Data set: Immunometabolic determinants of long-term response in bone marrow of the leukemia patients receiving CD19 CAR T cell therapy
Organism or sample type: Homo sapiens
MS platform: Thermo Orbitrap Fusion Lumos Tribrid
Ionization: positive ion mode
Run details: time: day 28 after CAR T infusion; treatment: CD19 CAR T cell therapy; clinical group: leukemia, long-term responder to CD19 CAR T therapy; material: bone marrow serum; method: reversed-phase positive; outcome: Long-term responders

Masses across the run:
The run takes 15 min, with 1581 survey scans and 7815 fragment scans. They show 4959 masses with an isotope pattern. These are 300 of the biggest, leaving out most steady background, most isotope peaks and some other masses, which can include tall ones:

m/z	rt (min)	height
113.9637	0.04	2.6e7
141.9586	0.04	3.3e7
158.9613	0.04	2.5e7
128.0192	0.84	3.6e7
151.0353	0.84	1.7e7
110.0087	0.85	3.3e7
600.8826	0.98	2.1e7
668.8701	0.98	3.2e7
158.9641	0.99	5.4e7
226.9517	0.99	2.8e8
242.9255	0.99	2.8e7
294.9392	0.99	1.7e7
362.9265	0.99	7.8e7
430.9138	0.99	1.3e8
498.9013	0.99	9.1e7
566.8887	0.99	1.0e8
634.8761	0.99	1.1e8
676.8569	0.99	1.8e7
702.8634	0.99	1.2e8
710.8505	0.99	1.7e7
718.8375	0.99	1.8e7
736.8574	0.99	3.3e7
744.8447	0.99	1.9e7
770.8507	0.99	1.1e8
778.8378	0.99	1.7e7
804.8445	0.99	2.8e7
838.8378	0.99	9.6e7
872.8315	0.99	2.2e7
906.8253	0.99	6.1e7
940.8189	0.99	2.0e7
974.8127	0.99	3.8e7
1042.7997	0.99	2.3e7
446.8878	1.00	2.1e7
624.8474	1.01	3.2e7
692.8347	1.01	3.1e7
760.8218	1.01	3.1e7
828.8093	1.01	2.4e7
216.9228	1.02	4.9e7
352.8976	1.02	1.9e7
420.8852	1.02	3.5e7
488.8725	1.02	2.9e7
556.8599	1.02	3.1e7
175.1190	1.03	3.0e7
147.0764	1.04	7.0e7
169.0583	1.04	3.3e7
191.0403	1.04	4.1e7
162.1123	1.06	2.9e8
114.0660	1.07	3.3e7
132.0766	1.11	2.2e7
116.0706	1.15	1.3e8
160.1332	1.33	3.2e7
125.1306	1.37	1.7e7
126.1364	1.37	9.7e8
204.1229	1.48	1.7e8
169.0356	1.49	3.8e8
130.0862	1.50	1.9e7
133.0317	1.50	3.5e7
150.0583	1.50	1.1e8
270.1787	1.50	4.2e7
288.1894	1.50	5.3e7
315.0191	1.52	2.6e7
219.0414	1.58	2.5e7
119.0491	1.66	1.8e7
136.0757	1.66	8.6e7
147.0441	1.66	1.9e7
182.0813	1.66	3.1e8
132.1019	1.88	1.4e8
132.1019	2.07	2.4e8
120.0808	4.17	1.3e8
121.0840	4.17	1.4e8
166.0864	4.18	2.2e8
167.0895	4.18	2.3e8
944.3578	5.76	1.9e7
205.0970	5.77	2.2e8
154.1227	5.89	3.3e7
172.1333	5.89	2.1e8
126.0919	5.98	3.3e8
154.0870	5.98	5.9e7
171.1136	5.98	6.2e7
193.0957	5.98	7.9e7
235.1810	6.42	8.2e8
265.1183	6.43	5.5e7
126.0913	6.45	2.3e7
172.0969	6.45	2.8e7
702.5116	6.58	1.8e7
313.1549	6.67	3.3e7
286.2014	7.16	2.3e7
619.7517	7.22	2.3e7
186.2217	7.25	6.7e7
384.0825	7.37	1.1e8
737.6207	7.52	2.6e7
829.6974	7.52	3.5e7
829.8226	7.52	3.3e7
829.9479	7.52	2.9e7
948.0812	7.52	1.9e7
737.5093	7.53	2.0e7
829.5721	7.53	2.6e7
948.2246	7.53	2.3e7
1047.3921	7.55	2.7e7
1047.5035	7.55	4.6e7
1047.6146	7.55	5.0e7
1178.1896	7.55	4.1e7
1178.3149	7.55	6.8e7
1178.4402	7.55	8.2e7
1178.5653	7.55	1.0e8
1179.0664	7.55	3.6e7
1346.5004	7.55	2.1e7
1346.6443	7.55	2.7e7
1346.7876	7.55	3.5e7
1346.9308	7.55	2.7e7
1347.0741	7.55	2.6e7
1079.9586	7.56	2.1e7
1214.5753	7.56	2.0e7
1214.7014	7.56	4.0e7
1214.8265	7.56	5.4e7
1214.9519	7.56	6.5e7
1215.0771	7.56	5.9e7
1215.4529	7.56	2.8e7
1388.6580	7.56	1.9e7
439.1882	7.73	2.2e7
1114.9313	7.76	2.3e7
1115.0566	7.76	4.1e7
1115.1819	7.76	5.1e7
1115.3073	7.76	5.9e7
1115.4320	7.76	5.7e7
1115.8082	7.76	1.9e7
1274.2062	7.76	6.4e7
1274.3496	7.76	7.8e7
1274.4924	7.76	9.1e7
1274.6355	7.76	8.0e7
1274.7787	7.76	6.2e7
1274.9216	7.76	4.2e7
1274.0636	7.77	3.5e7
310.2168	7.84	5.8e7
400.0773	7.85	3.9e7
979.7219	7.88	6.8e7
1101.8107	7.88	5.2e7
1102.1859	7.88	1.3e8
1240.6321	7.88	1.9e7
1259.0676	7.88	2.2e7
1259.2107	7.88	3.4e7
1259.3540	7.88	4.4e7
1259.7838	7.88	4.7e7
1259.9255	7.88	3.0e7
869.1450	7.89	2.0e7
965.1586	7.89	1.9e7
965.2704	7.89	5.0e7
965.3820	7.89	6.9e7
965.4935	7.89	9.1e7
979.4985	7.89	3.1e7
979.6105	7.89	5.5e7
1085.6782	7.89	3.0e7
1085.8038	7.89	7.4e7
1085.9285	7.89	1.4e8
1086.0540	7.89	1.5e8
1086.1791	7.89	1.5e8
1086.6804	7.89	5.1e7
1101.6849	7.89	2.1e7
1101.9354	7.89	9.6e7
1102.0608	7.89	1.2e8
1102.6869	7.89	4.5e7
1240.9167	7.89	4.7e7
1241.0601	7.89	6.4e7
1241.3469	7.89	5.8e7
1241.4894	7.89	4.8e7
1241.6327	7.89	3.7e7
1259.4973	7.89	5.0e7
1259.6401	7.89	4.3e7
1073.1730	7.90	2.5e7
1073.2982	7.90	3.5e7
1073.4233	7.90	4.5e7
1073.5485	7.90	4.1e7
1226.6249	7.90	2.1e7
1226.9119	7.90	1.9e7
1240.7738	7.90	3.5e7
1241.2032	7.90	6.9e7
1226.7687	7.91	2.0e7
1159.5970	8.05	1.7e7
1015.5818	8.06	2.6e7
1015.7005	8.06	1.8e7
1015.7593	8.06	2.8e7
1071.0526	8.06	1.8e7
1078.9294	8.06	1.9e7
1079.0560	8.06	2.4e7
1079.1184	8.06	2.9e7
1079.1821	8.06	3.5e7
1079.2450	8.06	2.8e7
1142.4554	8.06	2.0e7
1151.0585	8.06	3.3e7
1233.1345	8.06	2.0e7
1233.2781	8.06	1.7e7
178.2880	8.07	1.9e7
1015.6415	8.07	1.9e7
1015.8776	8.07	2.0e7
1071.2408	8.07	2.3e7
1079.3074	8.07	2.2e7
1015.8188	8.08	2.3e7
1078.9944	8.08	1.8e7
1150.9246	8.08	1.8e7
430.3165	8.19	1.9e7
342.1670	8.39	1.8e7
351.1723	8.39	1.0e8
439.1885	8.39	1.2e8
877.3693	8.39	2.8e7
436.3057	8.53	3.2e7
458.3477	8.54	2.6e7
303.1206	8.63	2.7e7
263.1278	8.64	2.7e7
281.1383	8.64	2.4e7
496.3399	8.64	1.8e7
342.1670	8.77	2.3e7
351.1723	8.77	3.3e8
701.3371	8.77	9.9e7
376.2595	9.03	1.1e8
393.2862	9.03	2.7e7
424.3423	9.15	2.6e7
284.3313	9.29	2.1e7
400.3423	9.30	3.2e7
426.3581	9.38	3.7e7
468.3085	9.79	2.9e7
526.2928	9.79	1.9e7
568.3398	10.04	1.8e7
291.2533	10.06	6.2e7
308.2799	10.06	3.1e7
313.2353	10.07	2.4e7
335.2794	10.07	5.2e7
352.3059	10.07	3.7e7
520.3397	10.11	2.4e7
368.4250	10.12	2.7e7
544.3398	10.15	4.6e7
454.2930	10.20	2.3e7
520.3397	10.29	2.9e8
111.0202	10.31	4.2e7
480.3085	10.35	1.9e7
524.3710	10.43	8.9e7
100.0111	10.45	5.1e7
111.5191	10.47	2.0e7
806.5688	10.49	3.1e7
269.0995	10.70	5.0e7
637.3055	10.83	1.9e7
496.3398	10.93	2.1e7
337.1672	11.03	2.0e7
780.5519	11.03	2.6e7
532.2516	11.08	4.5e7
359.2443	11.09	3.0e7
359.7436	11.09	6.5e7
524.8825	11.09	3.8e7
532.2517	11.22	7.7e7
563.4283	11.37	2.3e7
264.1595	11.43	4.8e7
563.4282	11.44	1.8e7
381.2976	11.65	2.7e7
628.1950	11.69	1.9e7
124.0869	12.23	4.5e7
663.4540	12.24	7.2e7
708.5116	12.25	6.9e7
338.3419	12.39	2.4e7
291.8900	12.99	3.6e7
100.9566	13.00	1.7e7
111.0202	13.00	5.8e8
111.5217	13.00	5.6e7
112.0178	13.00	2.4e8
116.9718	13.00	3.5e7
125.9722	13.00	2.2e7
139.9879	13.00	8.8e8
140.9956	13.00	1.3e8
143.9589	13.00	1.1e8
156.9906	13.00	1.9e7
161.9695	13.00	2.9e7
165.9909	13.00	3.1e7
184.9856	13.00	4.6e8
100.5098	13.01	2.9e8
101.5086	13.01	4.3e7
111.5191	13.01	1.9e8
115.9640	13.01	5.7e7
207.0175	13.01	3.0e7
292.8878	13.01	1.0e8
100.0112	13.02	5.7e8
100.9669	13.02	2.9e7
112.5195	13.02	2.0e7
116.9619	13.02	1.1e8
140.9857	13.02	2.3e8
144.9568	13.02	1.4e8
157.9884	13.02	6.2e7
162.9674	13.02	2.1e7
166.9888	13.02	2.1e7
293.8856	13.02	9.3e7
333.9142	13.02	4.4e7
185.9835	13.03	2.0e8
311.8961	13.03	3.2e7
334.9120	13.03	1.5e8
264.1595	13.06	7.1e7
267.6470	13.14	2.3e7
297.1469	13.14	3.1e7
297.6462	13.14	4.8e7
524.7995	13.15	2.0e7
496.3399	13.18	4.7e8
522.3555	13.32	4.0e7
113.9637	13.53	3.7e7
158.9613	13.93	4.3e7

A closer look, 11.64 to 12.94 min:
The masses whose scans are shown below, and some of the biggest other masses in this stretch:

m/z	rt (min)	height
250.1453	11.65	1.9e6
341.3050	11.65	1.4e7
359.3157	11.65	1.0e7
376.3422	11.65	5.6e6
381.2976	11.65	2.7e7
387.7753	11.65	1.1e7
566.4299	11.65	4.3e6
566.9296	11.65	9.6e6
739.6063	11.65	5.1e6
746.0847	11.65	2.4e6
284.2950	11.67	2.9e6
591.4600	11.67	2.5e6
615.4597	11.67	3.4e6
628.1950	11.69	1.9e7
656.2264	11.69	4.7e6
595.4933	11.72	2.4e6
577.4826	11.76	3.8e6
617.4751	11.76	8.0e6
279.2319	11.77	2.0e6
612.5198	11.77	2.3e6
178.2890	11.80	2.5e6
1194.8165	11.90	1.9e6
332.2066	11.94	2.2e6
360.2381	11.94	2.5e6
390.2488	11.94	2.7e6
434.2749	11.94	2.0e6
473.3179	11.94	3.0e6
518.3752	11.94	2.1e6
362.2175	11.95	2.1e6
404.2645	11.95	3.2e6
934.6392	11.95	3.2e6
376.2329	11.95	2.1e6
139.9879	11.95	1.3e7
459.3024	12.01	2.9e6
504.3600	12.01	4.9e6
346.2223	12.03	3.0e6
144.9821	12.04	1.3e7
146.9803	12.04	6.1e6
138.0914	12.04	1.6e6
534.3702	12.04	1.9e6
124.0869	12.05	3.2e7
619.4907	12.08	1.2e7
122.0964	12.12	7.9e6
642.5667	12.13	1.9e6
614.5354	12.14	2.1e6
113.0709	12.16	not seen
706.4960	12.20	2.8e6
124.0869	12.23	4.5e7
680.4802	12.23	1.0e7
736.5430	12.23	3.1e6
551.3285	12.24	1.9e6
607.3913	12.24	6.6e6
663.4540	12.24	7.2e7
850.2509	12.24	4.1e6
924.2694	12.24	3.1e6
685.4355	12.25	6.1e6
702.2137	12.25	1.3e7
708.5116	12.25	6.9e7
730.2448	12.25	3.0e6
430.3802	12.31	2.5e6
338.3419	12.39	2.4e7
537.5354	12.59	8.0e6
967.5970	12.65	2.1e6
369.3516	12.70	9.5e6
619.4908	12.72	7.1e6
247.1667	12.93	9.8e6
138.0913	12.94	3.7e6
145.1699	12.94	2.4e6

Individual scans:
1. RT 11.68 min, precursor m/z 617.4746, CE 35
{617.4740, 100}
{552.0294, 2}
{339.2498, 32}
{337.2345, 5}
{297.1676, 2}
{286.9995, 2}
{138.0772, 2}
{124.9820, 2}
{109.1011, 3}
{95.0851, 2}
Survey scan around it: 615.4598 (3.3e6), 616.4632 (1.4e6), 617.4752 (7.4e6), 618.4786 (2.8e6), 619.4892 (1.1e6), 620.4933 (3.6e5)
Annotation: Likely formula C36H66O6 ([M+Na]+, ion C36H66NaO6+). This ion alone may not settle the call.
Peak formulas, by exact mass:
m/z 95.0851 C7H11+
m/z 109.1011 C8H13+
m/z 337.2345 C18H34NaO4+
m/z 339.2498 C18H36NaO4+
m/z 617.4740 C36H66NaO6+ (precursor)

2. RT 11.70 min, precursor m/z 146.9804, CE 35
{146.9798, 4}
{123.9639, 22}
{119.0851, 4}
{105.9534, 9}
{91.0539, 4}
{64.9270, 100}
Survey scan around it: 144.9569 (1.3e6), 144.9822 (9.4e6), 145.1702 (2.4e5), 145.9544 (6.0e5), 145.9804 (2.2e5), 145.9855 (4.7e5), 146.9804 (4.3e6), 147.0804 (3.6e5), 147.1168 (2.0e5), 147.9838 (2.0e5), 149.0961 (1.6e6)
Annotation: Reads as inorganic or metal-containing ion. A better scan would help confirm this.

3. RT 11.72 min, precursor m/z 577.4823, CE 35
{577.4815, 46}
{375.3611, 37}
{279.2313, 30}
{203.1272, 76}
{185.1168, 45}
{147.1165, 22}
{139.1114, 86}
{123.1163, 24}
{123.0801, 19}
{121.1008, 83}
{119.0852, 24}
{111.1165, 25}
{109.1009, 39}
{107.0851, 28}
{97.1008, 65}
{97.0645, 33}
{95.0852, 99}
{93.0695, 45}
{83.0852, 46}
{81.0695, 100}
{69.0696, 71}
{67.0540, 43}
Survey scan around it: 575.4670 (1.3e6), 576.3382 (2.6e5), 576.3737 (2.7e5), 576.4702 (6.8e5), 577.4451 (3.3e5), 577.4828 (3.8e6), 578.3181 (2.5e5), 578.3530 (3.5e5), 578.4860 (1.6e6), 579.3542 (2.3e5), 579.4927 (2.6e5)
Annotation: Ion formula C36H65O5+; adduct and structure open.
Peak formulas, by exact mass:
m/z 67.0540 C5H7+
m/z 69.0696 C5H9+
m/z 81.0695 C6H9+
m/z 83.0852 C6H11+
m/z 93.0695 C7H9+
m/z 95.0852 C7H11+
m/z 97.0645 C6H9O+
m/z 97.1008 C7H13+
m/z 107.0851 C8H11+
m/z 109.1009 C8H13+
m/z 111.1165 C8H15+
m/z 119.0852 C9H11+
m/z 121.1008 C9H13+
m/z 123.0801 C8H11O+
m/z 123.1163 C9H15+
m/z 139.1114 C9H15O+
m/z 147.1165 C11H15+
m/z 185.1168 C10H17O3+
m/z 203.1272 C10H19O4+
m/z 279.2313 C18H31O2+
m/z 375.3611 C26H47O+
m/z 577.4815 C36H65O5+ (precursor)

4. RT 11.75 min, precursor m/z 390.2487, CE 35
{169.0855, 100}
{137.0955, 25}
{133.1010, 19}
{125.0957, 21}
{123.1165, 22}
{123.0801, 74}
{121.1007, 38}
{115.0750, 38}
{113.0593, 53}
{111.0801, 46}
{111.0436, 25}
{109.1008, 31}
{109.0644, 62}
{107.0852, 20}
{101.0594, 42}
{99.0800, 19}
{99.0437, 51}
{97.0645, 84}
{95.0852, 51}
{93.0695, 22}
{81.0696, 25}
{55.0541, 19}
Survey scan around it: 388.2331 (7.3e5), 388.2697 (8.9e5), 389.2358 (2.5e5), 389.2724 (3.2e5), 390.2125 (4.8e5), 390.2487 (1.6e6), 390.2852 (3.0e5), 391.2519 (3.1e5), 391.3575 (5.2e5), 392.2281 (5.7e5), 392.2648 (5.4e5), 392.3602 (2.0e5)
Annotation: Ion formula probably C19H36NO7+.
Peak formulas, by exact mass:
m/z 55.0541 C4H7+
m/z 81.0696 C6H9+
m/z 93.0695 C7H9+
m/z 95.0852 C7H11+
m/z 97.0645 C6H9O+
m/z 99.0437 C5H7O2+
m/z 99.0800 C6H11O+
m/z 101.0594 C5H9O2+
m/z 107.0852 C8H11+
m/z 109.0644 C7H9O+
m/z 109.1008 C8H13+
m/z 111.0436 C6H7O2+
m/z 111.0801 C7H11O+
m/z 113.0593 C6H9O2+
m/z 115.0750 C6H11O2+
m/z 121.1007 C9H13+
m/z 123.0801 C8H11O+
m/z 123.1165 C9H15+
m/z 125.0957 C8H13O+
m/z 133.1010 C10H13+
m/z 137.0955 C9H13O+
m/z 169.0855 C9H13O3+

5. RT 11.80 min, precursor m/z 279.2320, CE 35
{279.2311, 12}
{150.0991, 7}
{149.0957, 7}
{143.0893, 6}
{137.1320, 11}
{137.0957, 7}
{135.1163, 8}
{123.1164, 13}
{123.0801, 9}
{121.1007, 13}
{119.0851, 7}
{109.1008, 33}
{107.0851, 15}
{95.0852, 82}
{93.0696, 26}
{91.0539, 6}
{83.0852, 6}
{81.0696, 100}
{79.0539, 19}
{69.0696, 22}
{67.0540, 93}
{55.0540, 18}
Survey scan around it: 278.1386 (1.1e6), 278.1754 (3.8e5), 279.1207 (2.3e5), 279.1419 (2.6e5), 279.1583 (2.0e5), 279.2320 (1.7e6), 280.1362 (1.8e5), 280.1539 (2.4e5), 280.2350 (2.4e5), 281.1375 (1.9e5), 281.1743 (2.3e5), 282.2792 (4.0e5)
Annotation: Comes out with scan 3, whose fragments include this mass, so it may be a piece broken off in the ion source. Without that clue: Ion formula C18H31O2+; adduct and structure open. Class: Fatty Acyls.
Peak formulas, by exact mass:
m/z 55.0540 C4H7+
m/z 67.0540 C5H7+
m/z 69.0696 C5H9+
m/z 79.0539 C6H7+
m/z 81.0696 C6H9+
m/z 83.0852 C6H11+
m/z 91.0539 C7H7+
m/z 93.0696 C7H9+
m/z 95.0852 C7H11+
m/z 107.0851 C8H11+
m/z 109.1008 C8H13+
m/z 119.0851 C9H11+
m/z 121.1007 C9H13+
m/z 123.0801 C8H11O+
m/z 123.1164 C9H15+
m/z 135.1163 C10H15+
m/z 137.0957 C9H13O+
m/z 137.1320 C10H17+
m/z 149.0957 C10H13O+
m/z 279.2311 C18H31O2+ (precursor)

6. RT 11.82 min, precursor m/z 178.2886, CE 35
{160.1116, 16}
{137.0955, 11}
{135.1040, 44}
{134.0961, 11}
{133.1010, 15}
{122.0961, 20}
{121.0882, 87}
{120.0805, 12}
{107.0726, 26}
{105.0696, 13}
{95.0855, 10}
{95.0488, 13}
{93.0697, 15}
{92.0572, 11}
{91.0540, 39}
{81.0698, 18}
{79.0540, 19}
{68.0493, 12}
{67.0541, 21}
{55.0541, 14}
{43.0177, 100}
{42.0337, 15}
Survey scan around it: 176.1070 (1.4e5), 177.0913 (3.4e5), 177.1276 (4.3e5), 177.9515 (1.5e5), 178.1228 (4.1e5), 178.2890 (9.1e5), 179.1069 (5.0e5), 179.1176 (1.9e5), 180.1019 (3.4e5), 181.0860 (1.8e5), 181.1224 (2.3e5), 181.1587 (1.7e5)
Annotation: No formula scored well. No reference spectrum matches.

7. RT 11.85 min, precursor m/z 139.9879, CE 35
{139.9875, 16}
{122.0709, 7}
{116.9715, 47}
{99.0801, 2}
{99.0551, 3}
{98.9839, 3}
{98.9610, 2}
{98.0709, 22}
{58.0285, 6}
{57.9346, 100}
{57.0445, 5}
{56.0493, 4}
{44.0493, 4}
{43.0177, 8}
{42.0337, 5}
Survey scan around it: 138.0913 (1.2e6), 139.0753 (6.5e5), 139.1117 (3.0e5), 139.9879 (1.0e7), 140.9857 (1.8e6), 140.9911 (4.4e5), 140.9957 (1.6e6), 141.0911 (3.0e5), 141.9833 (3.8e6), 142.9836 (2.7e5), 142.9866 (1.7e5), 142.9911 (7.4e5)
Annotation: Reads as inorganic or metal-containing ion.

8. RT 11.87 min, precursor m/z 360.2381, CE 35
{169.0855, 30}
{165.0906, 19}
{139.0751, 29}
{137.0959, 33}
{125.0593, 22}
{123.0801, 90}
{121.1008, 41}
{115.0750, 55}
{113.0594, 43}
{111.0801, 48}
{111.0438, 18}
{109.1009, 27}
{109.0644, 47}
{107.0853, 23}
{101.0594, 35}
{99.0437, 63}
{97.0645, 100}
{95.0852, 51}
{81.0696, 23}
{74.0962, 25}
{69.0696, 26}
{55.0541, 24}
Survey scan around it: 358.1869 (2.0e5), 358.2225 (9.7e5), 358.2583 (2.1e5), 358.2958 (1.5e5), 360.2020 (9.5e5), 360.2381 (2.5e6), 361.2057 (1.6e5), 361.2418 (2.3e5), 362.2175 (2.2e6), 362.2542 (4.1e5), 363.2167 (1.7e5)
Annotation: Ion formula C18H34NO6+; adduct and structure open.
Peak formulas, by exact mass:
m/z 55.0541 C4H7+
m/z 69.0696 C5H9+
m/z 81.0696 C6H9+
m/z 95.0852 C7H11+
m/z 97.0645 C6H9O+
m/z 99.0437 C5H7O2+
m/z 101.0594 C5H9O2+
m/z 107.0853 C8H11+
m/z 109.0644 C7H9O+
m/z 109.1009 C8H13+
m/z 111.0438 C6H7O2+
m/z 111.0801 C7H11O+
m/z 113.0594 C6H9O2+
m/z 115.0750 C6H11O2+
m/z 121.1008 C9H13+
m/z 123.0801 C8H11O+
m/z 125.0593 C7H9O2+
m/z 137.0959 C9H13O+
m/z 139.0751 C8H11O2+
m/z 165.0906 C10H13O2+
m/z 169.0855 C9H13O3+

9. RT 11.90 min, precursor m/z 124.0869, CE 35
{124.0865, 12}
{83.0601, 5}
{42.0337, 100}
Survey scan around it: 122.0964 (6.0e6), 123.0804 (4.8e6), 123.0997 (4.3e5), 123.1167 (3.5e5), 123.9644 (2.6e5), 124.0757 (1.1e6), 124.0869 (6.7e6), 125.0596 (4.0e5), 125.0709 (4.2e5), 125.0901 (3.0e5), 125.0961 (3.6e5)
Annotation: Likely 3,3'-Iminobispropanenitrile, N#CCCNCCC#N or a close isomer (C6H9N3, [M+H]+). Class: Organonitrogen compounds.
Possible structures for C6H9N3 [M+H]+ (probability):
3,3'-Iminobispropanenitrile, N#CCCNCCC#N 0.44
other 0.56
Peak formulas, by exact mass:
m/z 42.0337 C2H4N+ (loss of C4H6N2)
m/z 83.0601 C4H7N2+ (loss of C2H3N)
m/z 124.0865 C6H10N3+ (precursor)

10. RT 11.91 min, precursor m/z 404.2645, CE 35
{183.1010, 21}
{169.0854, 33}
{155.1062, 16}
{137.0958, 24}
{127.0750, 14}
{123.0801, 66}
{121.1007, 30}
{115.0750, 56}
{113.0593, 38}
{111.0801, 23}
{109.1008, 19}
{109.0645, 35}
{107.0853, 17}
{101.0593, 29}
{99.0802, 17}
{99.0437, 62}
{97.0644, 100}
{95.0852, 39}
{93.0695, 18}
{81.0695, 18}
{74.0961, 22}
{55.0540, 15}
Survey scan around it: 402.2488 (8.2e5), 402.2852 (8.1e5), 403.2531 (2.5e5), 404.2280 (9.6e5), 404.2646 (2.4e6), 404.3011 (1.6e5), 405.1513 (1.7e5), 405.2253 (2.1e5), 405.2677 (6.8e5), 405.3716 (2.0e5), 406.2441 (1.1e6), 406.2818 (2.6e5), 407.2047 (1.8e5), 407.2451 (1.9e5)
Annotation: Ion formula C20H38NO7+; adduct and structure open.
Peak formulas, by exact mass:
m/z 55.0540 C4H7+
m/z 81.0695 C6H9+
m/z 93.0695 C7H9+
m/z 95.0852 C7H11+
m/z 97.0644 C6H9O+
m/z 99.0437 C5H7O2+
m/z 99.0802 C6H11O+
m/z 101.0593 C5H9O2+
m/z 107.0853 C8H11+
m/z 109.0645 C7H9O+
m/z 109.1008 C8H13+
m/z 111.0801 C7H11O+
m/z 113.0593 C6H9O2+
m/z 115.0750 C6H11O2+
m/z 121.1007 C9H13+
m/z 123.0801 C8H11O+
m/z 127.0750 C7H11O2+
m/z 137.0958 C9H13O+
m/z 155.1062 C9H15O2+
m/z 169.0854 C9H13O3+
m/z 183.1010 C10H15O3+

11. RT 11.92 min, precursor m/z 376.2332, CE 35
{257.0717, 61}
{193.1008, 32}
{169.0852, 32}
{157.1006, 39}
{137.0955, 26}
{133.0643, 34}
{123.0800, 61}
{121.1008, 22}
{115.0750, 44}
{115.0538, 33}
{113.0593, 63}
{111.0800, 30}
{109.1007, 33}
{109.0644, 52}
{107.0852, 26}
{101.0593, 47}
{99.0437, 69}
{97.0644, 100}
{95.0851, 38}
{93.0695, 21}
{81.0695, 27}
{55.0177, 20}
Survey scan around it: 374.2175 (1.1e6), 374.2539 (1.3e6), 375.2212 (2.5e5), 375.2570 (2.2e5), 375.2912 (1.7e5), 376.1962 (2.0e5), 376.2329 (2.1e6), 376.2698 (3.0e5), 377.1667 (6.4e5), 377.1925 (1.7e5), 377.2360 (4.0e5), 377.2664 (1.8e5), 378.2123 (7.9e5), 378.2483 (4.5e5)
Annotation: Ion formula probably C18H34NO7+.
Peak formulas, by exact mass:
m/z 55.0177 C3H3O+
m/z 81.0695 C6H9+
m/z 93.0695 C7H9+
m/z 95.0851 C7H11+
m/z 97.0644 C6H9O+
m/z 99.0437 C5H7O2+
m/z 101.0593 C5H9O2+
m/z 107.0852 C8H11+
m/z 109.0644 C7H9O+
m/z 109.1007 C8H13+
m/z 111.0800 C7H11O+
m/z 113.0593 C6H9O2+
m/z 115.0538 C9H7+
m/z 115.0750 C6H11O2+
m/z 121.1008 C9H13+
m/z 123.0800 C8H11O+
m/z 133.0643 C9H9O+
m/z 137.0955 C9H13O+
m/z 157.1006 C12H13+
m/z 169.0852 C9H13O3+
m/z 193.1008 C15H13+

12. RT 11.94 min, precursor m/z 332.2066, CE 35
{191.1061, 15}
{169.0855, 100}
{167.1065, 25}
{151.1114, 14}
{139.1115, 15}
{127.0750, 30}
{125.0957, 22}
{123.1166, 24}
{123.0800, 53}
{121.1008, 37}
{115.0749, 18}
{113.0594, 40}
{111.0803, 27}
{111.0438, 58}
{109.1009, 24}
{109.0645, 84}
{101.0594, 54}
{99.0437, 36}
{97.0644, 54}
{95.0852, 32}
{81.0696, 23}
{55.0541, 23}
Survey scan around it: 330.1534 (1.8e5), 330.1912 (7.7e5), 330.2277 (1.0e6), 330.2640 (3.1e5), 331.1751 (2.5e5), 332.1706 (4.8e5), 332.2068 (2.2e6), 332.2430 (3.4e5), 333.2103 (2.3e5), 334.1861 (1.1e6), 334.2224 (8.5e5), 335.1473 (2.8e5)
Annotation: Ion formula C16H30NO6+; adduct and structure open.
Peak formulas, by exact mass:
m/z 55.0541 C4H7+
m/z 81.0696 C6H9+
m/z 95.0852 C7H11+
m/z 97.0644 C6H9O+
m/z 99.0437 C5H7O2+
m/z 101.0594 C5H9O2+
m/z 109.0645 C7H9O+
m/z 109.1009 C8H13+
m/z 111.0438 C6H7O2+
m/z 111.0803 C7H11O+
m/z 113.0594 C6H9O2+
m/z 115.0749 C6H11O2+
m/z 121.1008 C9H13+
m/z 123.0800 C8H11O+
m/z 123.1166 C9H15+
m/z 125.0957 C8H13O+
m/z 127.0750 C7H11O2+
m/z 139.1115 C9H15O+
m/z 151.1114 C10H15O+
m/z 167.1065 C10H15O2+
m/z 169.0855 C9H13O3+

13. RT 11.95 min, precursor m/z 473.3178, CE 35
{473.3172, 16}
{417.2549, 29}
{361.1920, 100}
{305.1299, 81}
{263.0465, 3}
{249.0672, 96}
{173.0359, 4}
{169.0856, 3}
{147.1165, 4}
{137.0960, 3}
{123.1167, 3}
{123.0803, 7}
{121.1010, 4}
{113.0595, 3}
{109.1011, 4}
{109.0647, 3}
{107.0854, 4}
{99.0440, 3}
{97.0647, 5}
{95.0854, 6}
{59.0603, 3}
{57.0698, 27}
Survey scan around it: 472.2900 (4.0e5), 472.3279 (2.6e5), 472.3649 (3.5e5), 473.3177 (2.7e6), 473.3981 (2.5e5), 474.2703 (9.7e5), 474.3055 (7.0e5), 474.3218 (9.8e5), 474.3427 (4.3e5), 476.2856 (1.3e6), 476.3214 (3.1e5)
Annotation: Likely formula C29H45O3P ([M+H]+, ion C29H46O3P+). Class: Benzene and substituted derivatives.
Possible structures for C29H45O3P [M+H]+ (probability):
CC(C)(C)c1ccc(OP(C)(=O)Oc2ccc(C(C)(C)C)cc2C(C)(C)C)c(C(C)(C)C)c1 0.25
bis(2,4-ditert-butylphenyl) methyl phosphite, COP(Oc1ccc(C(C)(C)C)cc1C(C)(C)C)Oc1ccc(C(C)(C)C)cc1C(C)(C)C 0.14
Cc1cc(C(C)(C)C)c(OP(O)Oc2ccc(C(C)(C)C)cc2C(C)(C)C)c(C(C)(C)C)c1 0.11
other 0.50
Peak formulas, by exact mass:
m/z 57.0698 C4H9+
m/z 95.0854 C7H11+
m/z 107.0854 C8H11+
m/z 109.1011 C8H13+
m/z 121.1010 C9H13+
m/z 249.0672 C13H14O3P+
m/z 305.1299 C17H22O3P+
m/z 361.1920 C21H30O3P+
m/z 417.2549 C25H38O3P+ (loss of C4H8)
m/z 473.3172 C29H46O3P+ (precursor)

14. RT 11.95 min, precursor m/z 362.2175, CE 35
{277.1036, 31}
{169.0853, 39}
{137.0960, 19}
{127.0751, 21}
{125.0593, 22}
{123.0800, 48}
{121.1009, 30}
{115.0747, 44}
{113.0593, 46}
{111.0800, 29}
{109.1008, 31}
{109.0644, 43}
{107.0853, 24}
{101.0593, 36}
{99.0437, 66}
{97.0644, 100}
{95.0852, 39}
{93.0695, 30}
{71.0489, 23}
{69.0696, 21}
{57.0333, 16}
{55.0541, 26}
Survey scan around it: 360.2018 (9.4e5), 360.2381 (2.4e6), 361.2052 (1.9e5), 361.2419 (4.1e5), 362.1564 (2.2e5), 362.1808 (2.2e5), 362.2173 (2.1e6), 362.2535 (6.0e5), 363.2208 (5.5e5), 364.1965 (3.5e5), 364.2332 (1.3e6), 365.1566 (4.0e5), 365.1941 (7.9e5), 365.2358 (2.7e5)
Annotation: Likely formula C17H28O7 ([M+NH4]+, ion C17H32NO7+).
Peak formulas, by exact mass:
m/z 55.0541 C4H7+
m/z 57.0333 C3H5O+
m/z 69.0696 C5H9+
m/z 71.0489 C4H7O+
m/z 93.0695 C7H9+
m/z 95.0852 C7H11+
m/z 97.0644 C6H9O+
m/z 99.0437 C5H7O2+
m/z 101.0593 C5H9O2+
m/z 107.0853 C8H11+
m/z 109.0644 C7H9O+
m/z 109.1008 C8H13+
m/z 111.0800 C7H11O+
m/z 113.0593 C6H9O2+
m/z 115.0747 C6H11O2+
m/z 121.1009 C9H13+
m/z 123.0800 C8H11O+
m/z 125.0593 C7H9O2+
m/z 127.0751 C7H11O2+
m/z 137.0960 C9H13O+
m/z 169.0853 C9H13O3+

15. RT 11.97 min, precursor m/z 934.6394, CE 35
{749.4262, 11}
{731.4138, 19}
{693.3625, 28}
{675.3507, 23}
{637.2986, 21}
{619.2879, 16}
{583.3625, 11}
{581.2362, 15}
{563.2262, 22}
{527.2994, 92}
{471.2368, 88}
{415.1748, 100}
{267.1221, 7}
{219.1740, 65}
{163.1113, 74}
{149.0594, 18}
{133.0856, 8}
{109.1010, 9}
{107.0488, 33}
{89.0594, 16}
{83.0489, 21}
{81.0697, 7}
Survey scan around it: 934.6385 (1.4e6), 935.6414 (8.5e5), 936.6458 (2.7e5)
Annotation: Likely CC(C)(C)c1cc(CCC(=O)OCC(CO)(COC(=O)CCc2cc(C(C)(C)C)c(O)c(C(C)(C)C)c2)COC(=O)CCc2cc(C(C)(C)C)c(O)c(C(C)(C)C)c2)cc(C(C)(C)C)c1O (C56H84O10, [M+NH4]+).
Possible structures for C56H84O10 [M+NH4]+ (probability):
CC(C)(C)c1cc(CCC(=O)OCC(CO)(COC(=O)CCc2cc(C(C)(C)C)c(O)c(C(C)(C)C)c2)COC(=O)CCc2cc(C(C)(C)C)c(O)c(C(C)(C)C)c2)cc(C(C)(C)C)c1O 0.73
other 0.27
Peak formulas, by exact mass:
m/z 81.0697 C6H9+
m/z 83.0489 C5H7O+
m/z 107.0488 C7H7O+ hydroxybenzyl
m/z 109.1010 C8H13+
m/z 149.0594 C9H9O2+
m/z 163.1113 C11H15O+
m/z 219.1740 C15H23O+ (*Cc1cc(C(C)(C)C)c(O)c(C(C)(C)C)c1)
m/z 267.1221 C14H19O5+
m/z 415.1748 C23H27O7+
m/z 471.2368 C27H35O7+
m/z 527.2994 C31H43O7+
m/z 581.2362 C32H37O10+
m/z 583.3625 C35H51O7+
m/z 637.2986 C36H45O10+
m/z 693.3625 C40H53O10+

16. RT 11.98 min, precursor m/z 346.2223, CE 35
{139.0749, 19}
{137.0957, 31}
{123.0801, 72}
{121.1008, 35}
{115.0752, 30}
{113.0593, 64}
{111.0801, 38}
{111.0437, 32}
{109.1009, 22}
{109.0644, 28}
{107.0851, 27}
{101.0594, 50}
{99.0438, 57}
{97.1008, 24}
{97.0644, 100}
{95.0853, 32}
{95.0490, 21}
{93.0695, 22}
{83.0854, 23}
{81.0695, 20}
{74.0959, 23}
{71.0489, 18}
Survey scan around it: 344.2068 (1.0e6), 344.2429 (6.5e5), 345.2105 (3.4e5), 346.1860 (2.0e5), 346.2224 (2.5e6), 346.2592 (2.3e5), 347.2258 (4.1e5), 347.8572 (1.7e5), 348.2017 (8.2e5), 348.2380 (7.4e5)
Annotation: Ion formula C17H32NO6+; adduct and structure open.
Peak formulas, by exact mass:
m/z 71.0489 C4H7O+
m/z 81.0695 C6H9+
m/z 83.0854 C6H11+
m/z 93.0695 C7H9+
m/z 95.0490 C6H7O+
m/z 95.0853 C7H11+
m/z 97.0644 C6H9O+
m/z 97.1008 C7H13+
m/z 99.0438 C5H7O2+
m/z 101.0594 C5H9O2+
m/z 107.0851 C8H11+
m/z 109.0644 C7H9O+
m/z 109.1009 C8H13+
m/z 111.0437 C6H7O2+
m/z 111.0801 C7H11O+
m/z 113.0593 C6H9O2+
m/z 115.0752 C6H11O2+
m/z 121.1008 C9H13+
m/z 123.0801 C8H11O+
m/z 137.0957 C9H13O+
m/z 139.0749 C8H11O2+

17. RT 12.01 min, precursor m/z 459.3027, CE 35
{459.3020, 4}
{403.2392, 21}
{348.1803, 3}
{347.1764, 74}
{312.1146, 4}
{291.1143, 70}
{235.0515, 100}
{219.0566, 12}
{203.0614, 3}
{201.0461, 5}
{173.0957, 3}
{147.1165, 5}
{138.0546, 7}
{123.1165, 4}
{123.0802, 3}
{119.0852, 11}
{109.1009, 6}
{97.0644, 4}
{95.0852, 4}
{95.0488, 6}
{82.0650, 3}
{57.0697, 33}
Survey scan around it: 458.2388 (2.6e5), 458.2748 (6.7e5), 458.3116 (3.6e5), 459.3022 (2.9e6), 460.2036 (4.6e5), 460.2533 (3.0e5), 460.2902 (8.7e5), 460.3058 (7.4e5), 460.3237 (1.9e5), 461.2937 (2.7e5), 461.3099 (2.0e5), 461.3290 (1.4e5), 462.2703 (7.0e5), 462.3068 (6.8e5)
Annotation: Likely formula C28H43O3P ([M+H]+, ion C28H44O3P+). Class: Benzene and substituted derivatives.
Possible structures for C28H43O3P [M+H]+ (probability):
bis(2,4-ditert-butylphenyl) hydrogen phosphite, CC(C)(C)c1ccc(OP(O)Oc2ccc(C(C)(C)C)cc2C(C)(C)C)c(C(C)(C)C)c1 0.15
bis(3,4-ditert-butylphenyl) hydrogen phosphite, CC(C)(C)c1ccc(OP(O)Oc2ccc(C(C)(C)C)c(C(C)(C)C)c2)cc1C(C)(C)C 0.03
other 0.82
Peak formulas, by exact mass:
m/z 57.0697 C4H9+
m/z 109.1009 C8H13+
m/z 119.0852 C9H11+
m/z 123.1165 C9H15+
m/z 147.1165 C11H15+
m/z 235.0515 C12H12O3P+
m/z 291.1143 C16H20O3P+
m/z 347.1764 C20H28O3P+
m/z 403.2392 C24H36O3P+ (loss of C4H8)
m/z 459.3020 C28H44O3P+ (precursor)

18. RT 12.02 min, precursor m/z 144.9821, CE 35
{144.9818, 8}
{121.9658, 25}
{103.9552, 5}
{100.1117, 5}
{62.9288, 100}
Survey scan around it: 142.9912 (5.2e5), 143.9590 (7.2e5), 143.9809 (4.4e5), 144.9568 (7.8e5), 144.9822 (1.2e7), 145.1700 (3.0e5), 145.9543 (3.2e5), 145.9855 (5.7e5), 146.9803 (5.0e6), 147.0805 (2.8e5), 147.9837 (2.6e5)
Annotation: Reads as inorganic or metal-containing ion.

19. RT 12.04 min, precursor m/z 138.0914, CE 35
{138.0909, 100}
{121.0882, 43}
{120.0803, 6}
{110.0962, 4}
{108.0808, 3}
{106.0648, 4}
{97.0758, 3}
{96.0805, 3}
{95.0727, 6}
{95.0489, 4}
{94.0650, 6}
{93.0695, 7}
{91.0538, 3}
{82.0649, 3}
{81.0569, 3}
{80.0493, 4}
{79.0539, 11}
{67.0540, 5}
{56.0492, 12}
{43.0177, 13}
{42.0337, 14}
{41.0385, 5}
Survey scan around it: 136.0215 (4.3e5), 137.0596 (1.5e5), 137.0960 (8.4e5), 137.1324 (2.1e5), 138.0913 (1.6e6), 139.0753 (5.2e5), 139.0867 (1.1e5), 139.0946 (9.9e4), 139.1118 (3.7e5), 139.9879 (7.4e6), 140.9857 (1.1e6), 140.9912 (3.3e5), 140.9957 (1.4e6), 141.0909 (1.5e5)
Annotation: Ion formula C8H12NO+; adduct and structure open.
Possible structures for C8H12NO [M]+ (probability):
1-hydroxy-2,4,6-trimethylpyridin-1-ium, Cc1cc(C)[n+](O)c(C)c1 0.12
1-hydroxy-2,3,6-trimethylpyridin-1-ium, Cc1ccc(C)[n+](O)c1C 0.08
1-hydroxy-3,4,5-trimethylpyridin-1-ium, Cc1c[n+](O)cc(C)c1C 0.07
1-hydroxy-2,4,5-trimethylpyridin-1-ium, Cc1cc(C)[n+](O)cc1C 0.03
1-hydroxy-2,3,5-trimethylpyridin-1-ium, Cc1cc(C)c(C)[n+](O)c1 0.03
other 0.67
Peak formulas, by exact mass:
m/z 41.0385 C3H5+ (loss of C5H7NO)
m/z 42.0337 C2H4N+ (loss of C6H8O)
m/z 43.0177 C2H3O+ (loss of C6H9N)
m/z 56.0492 C3H6N+ (loss of C5H6O)
m/z 67.0540 C5H7+ (loss of C3H5NO)
m/z 79.0539 C6H7+ (loss of C2H5NO)
m/z 80.0493 C5H6N+ (loss of C3H6O)
m/z 82.0649 C5H8N+ (loss of C3H4O)
m/z 91.0538 C7H7+ (loss of CH5NO)
m/z 93.0695 C7H9+ (loss of CH3NO)
m/z 94.0650 C6H8N+ (loss of C2H4O)
m/z 95.0489 C6H7O+ (loss of C2H5N)
m/z 96.0805 C6H10N+ (loss of C2H2O)
m/z 106.0648 C7H8N+ (loss of CH4O)
m/z 108.0808 C7H10N+ (loss of CH2O)
m/z 110.0962 C7H12N+ (loss of CO)
m/z 120.0803 C8H10N+ (loss of H2O)
m/z 121.0882 C8H11N+•
m/z 138.0909 C8H12NO+ (precursor)

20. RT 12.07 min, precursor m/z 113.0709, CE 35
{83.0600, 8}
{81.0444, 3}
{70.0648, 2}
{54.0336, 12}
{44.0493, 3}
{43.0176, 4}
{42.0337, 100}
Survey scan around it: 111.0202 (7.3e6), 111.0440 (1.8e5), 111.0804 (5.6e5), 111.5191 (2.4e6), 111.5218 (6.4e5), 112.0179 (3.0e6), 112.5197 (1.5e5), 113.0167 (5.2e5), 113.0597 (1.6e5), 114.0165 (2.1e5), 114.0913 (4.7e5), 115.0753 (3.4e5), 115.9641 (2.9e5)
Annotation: Likely formula C5H8N2O ([M+H]+, ion C5H9N2O+).
Possible structures for C5H8N2O [M+H]+ (probability):
(1-methylpyrazol-4-yl)methanol, Cn1cc(CO)cn1 0.05
(3-methylimidazol-4-yl)methanol, Cn1cncc1CO 0.05
other 0.90
Peak formulas, by exact mass:
m/z 42.0337 C2H4N+ (loss of C3H5NO)
m/z 43.0176 C2H3O+ (loss of C3H6N2)
m/z 54.0336 C3H4N+ (loss of C2H5NO)
m/z 83.0600 C4H7N2+ (loss of CH2O)

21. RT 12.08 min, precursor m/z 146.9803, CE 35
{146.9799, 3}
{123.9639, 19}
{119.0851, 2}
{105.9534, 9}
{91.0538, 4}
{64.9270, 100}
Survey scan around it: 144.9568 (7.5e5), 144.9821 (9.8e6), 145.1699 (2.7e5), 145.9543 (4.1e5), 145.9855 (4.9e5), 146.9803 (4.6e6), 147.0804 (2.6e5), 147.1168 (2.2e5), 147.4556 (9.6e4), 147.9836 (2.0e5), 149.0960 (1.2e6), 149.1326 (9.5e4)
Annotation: Reads as inorganic or metal-containing ion. A better scan would help confirm this.

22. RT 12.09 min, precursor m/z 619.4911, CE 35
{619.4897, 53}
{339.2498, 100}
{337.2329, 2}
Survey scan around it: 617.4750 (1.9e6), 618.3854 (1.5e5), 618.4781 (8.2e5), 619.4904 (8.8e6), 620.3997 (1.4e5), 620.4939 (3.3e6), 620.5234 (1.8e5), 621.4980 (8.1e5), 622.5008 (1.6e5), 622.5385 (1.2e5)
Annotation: Ion formula C36H68NaO6+; adduct and structure open.
Peak formulas, by exact mass:
m/z 339.2498 C18H36NaO4+
m/z 619.4897 C36H68NaO6+ (precursor)

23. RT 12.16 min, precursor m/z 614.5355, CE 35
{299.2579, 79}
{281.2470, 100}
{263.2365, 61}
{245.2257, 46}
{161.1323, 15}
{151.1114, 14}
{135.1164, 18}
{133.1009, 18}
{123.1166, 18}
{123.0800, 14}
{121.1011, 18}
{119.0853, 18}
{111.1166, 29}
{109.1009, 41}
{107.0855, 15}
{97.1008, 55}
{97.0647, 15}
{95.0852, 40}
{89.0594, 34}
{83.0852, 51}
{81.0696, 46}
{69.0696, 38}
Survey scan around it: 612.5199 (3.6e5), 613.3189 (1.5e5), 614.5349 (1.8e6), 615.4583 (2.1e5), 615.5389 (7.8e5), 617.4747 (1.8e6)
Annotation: Ion formula probably C36H72NO6+.
Peak formulas, by exact mass:
m/z 69.0696 C5H9+
m/z 81.0696 C6H9+
m/z 83.0852 C6H11+
m/z 95.0852 C7H11+
m/z 97.0647 C6H9O+
m/z 97.1008 C7H13+
m/z 107.0855 C8H11+
m/z 109.1009 C8H13+
m/z 111.1166 C8H15+
m/z 119.0853 C9H11+
m/z 121.1011 C9H13+
m/z 123.0800 C8H11O+
m/z 123.1166 C9H15+
m/z 133.1009 C10H13+
m/z 135.1164 C10H15+
m/z 151.1114 C10H15O+
m/z 161.1323 C12H17+
m/z 245.2257 C18H29+
m/z 263.2365 C18H31O+
m/z 281.2470 C18H33O2+
m/z 299.2579 C18H35O3+

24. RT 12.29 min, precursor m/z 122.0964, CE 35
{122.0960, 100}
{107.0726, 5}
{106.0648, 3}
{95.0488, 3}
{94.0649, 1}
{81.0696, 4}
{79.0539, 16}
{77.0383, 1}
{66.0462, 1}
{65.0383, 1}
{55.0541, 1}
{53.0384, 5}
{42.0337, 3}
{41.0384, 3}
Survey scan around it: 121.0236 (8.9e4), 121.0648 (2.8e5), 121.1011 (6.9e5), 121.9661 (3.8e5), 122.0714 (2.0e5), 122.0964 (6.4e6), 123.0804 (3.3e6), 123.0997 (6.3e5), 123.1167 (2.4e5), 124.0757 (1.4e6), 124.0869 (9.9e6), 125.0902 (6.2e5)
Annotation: Likely formula C8H11N ([M+H]+, ion C8H12N+). Class: Pyridines and derivatives.
Possible structures for C8H11N [M+H]+ (probability):
2,4,6-Trimethylpyridine, Cc1cc(C)nc(C)c1 0.28
2,3,6-trimethylpyridine, Cc1ccc(C)c(C)n1 0.15
other 0.57
Peak formulas, by exact mass:
m/z 41.0384 C3H5+ (loss of C5H7N)
m/z 42.0337 C2H4N+ (loss of C6H8)
m/z 53.0384 C4H5+ (loss of C4H7N)
m/z 55.0541 C4H7+ (loss of C4H5N)
m/z 65.0383 C5H5+ (loss of C3H7N)
m/z 77.0383 C6H5+ (loss of C2H7N)
m/z 79.0539 C6H7+ (loss of C2H5N)
m/z 81.0696 C6H9+ (loss of C2H3N)
m/z 106.0648 C7H8N+ (loss of CH4)
m/z 107.0726 C7H9N+•
m/z 122.0960 C8H12N+ (precursor)

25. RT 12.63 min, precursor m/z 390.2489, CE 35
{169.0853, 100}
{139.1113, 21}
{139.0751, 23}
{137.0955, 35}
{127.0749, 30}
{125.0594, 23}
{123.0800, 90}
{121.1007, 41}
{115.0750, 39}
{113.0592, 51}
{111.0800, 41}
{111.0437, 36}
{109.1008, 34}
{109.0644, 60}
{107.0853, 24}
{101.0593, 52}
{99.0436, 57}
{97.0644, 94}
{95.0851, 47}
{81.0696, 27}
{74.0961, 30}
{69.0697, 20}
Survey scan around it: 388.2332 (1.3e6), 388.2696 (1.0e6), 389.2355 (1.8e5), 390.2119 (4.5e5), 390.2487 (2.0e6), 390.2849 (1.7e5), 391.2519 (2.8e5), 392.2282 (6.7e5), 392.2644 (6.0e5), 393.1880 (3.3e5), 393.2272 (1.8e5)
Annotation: Ion formula probably C19H36NO7+.
Peak formulas, by exact mass:
m/z 69.0697 C5H9+
m/z 81.0696 C6H9+
m/z 95.0851 C7H11+
m/z 97.0644 C6H9O+
m/z 99.0436 C5H7O2+
m/z 101.0593 C5H9O2+
m/z 107.0853 C8H11+
m/z 109.0644 C7H9O+
m/z 109.1008 C8H13+
m/z 111.0437 C6H7O2+
m/z 111.0800 C7H11O+
m/z 113.0592 C6H9O2+
m/z 115.0750 C6H11O2+
m/z 121.1007 C9H13+
m/z 123.0800 C8H11O+
m/z 125.0594 C7H9O2+
m/z 127.0749 C7H11O2+
m/z 137.0955 C9H13O+
m/z 139.0751 C8H11O2+
m/z 139.1113 C9H15O+
m/z 169.0853 C9H13O3+

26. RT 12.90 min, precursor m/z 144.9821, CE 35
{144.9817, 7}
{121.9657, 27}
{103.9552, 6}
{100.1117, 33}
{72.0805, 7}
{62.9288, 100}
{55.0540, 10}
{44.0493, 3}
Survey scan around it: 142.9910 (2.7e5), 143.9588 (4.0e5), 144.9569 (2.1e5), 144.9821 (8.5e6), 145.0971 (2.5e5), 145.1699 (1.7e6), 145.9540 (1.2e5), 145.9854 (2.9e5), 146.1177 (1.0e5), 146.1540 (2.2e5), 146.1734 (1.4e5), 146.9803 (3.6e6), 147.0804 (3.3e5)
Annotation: Reads as inorganic or metal-containing ion.

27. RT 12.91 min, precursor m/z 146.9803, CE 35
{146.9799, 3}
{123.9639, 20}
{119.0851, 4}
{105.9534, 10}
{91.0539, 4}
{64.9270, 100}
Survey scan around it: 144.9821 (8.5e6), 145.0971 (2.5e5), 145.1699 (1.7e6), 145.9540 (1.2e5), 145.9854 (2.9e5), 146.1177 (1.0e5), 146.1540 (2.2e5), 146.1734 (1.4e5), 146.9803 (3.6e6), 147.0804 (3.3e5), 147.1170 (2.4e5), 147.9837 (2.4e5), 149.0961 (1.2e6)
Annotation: Reads as inorganic or metal-containing ion. A better scan would help confirm this.

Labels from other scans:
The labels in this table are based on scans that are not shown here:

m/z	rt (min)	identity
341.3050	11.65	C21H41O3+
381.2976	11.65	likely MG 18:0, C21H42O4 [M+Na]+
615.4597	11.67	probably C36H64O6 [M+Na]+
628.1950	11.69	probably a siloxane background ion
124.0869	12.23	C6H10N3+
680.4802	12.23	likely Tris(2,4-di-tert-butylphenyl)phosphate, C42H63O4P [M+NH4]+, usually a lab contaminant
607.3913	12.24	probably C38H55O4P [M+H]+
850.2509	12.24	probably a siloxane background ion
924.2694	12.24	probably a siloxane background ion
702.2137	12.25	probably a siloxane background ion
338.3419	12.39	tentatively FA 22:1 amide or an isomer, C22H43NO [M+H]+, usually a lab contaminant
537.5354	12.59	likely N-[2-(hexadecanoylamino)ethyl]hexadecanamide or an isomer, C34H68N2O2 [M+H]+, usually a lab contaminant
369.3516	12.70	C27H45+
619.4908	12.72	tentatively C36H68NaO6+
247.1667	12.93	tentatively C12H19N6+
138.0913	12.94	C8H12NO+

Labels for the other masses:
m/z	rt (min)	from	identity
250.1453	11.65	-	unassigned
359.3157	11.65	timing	probably [M+H]+ of the molecule that gives 381.2976 (likely MG 18:0)
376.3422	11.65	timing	probably [M+NH4]+ of the molecule that gives 381.2976 (likely MG 18:0)
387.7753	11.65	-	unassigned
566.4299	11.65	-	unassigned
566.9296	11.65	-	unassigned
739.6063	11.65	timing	probably [2M+Na]+ of the molecule that gives 381.2976 (likely MG 18:0)
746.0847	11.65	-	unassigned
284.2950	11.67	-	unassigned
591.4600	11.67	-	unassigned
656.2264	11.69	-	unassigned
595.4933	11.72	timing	probably [M+H]+ of the molecule that gives 617.4751 (C36H66O6)
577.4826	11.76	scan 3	C36H65O5+
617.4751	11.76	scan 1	probably C36H66O6 [M+Na]+
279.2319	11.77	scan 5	C18H31O2+
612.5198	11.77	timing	probably [M+NH4]+ of the molecule that gives 617.4751 (C36H66O6)
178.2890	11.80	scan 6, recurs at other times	unassigned (perhaps background, or a peak's tail)
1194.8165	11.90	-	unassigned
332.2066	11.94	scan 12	C16H30NO6+
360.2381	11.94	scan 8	C18H34NO6+
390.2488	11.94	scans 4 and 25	tentatively C19H36NO7+
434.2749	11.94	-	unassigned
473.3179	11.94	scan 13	probably C29H45O3P [M+H]+
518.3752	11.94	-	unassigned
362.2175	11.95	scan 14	probably C17H28O7 [M+NH4]+
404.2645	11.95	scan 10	C20H38NO7+
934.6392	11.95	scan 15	likely CC(C)(C)c1cc(CCC(=O)OCC(CO)(COC(=O)CCc2cc(C(C)(C)C)c(O)c(C(C)(C)C)c2)COC(=O)CCc2cc(C(C)(C)C)c(O)c(C(C)(C)C)c2)cc(C(C)(C)C)c1O, C56H84O10 [M+NH4]+, usually a lab contaminant
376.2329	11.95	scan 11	tentatively C18H34NO7+
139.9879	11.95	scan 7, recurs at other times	probably an inorganic or metal-containing ion (perhaps background, or a peak's tail)
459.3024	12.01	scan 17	probably C28H43O3P [M+H]+
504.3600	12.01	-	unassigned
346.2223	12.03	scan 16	C17H32NO6+
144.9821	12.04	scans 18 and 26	probably an inorganic or metal-containing ion
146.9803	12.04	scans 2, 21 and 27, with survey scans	probably an isotope peak of 144.9821
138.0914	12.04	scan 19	C8H12NO+
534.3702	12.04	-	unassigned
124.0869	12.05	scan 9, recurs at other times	likely 3,3'-Iminobispropanenitrile or an isomer, C6H9N3 [M+H]+ (perhaps background, or a peak's tail)
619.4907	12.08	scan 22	C36H68NaO6+
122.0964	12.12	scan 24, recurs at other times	probably C8H11N [M+H]+ (perhaps background, or a peak's tail)
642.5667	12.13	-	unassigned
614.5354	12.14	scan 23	tentatively C36H72NO6+
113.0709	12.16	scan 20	probably C5H8N2O [M+H]+ (not in the survey scan, so doubtful)
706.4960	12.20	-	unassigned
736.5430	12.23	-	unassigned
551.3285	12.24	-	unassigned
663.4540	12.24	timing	probably [M+H]+ of the molecule that gives 680.4802 (likely Tris(2,4-di-tert-butylphenyl)phosphate), usually a lab contaminant
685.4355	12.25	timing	probably [M+Na]+ of the molecule that gives 680.4802 (likely Tris(2,4-di-tert-butylphenyl)phosphate), usually a lab contaminant
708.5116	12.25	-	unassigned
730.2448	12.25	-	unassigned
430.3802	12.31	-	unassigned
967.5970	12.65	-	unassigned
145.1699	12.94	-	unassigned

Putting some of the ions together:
- At 11.65 min, 4 masses probably come from one molecule, likely MG 18:0 (C21H42O4): 381.2976 [M+Na]+, 359.3157 [M+H]+, 376.3422 [M+NH4]+ and 739.6063 [2M+Na]+.
- At 11.76 min, 3 masses probably come from one molecule, C36H66O6: 617.4751 [M+Na]+, 595.4933 [M+H]+ and 612.5198 [M+NH4]+.
- At 12.23 min, 3 masses probably come from one molecule, likely Tris(2,4-di-tert-butylphenyl)phosphate (C42H63O4P), usually a lab contaminant: 680.4802 [M+NH4]+, 663.4540 [M+H]+ and 685.4355 [M+Na]+.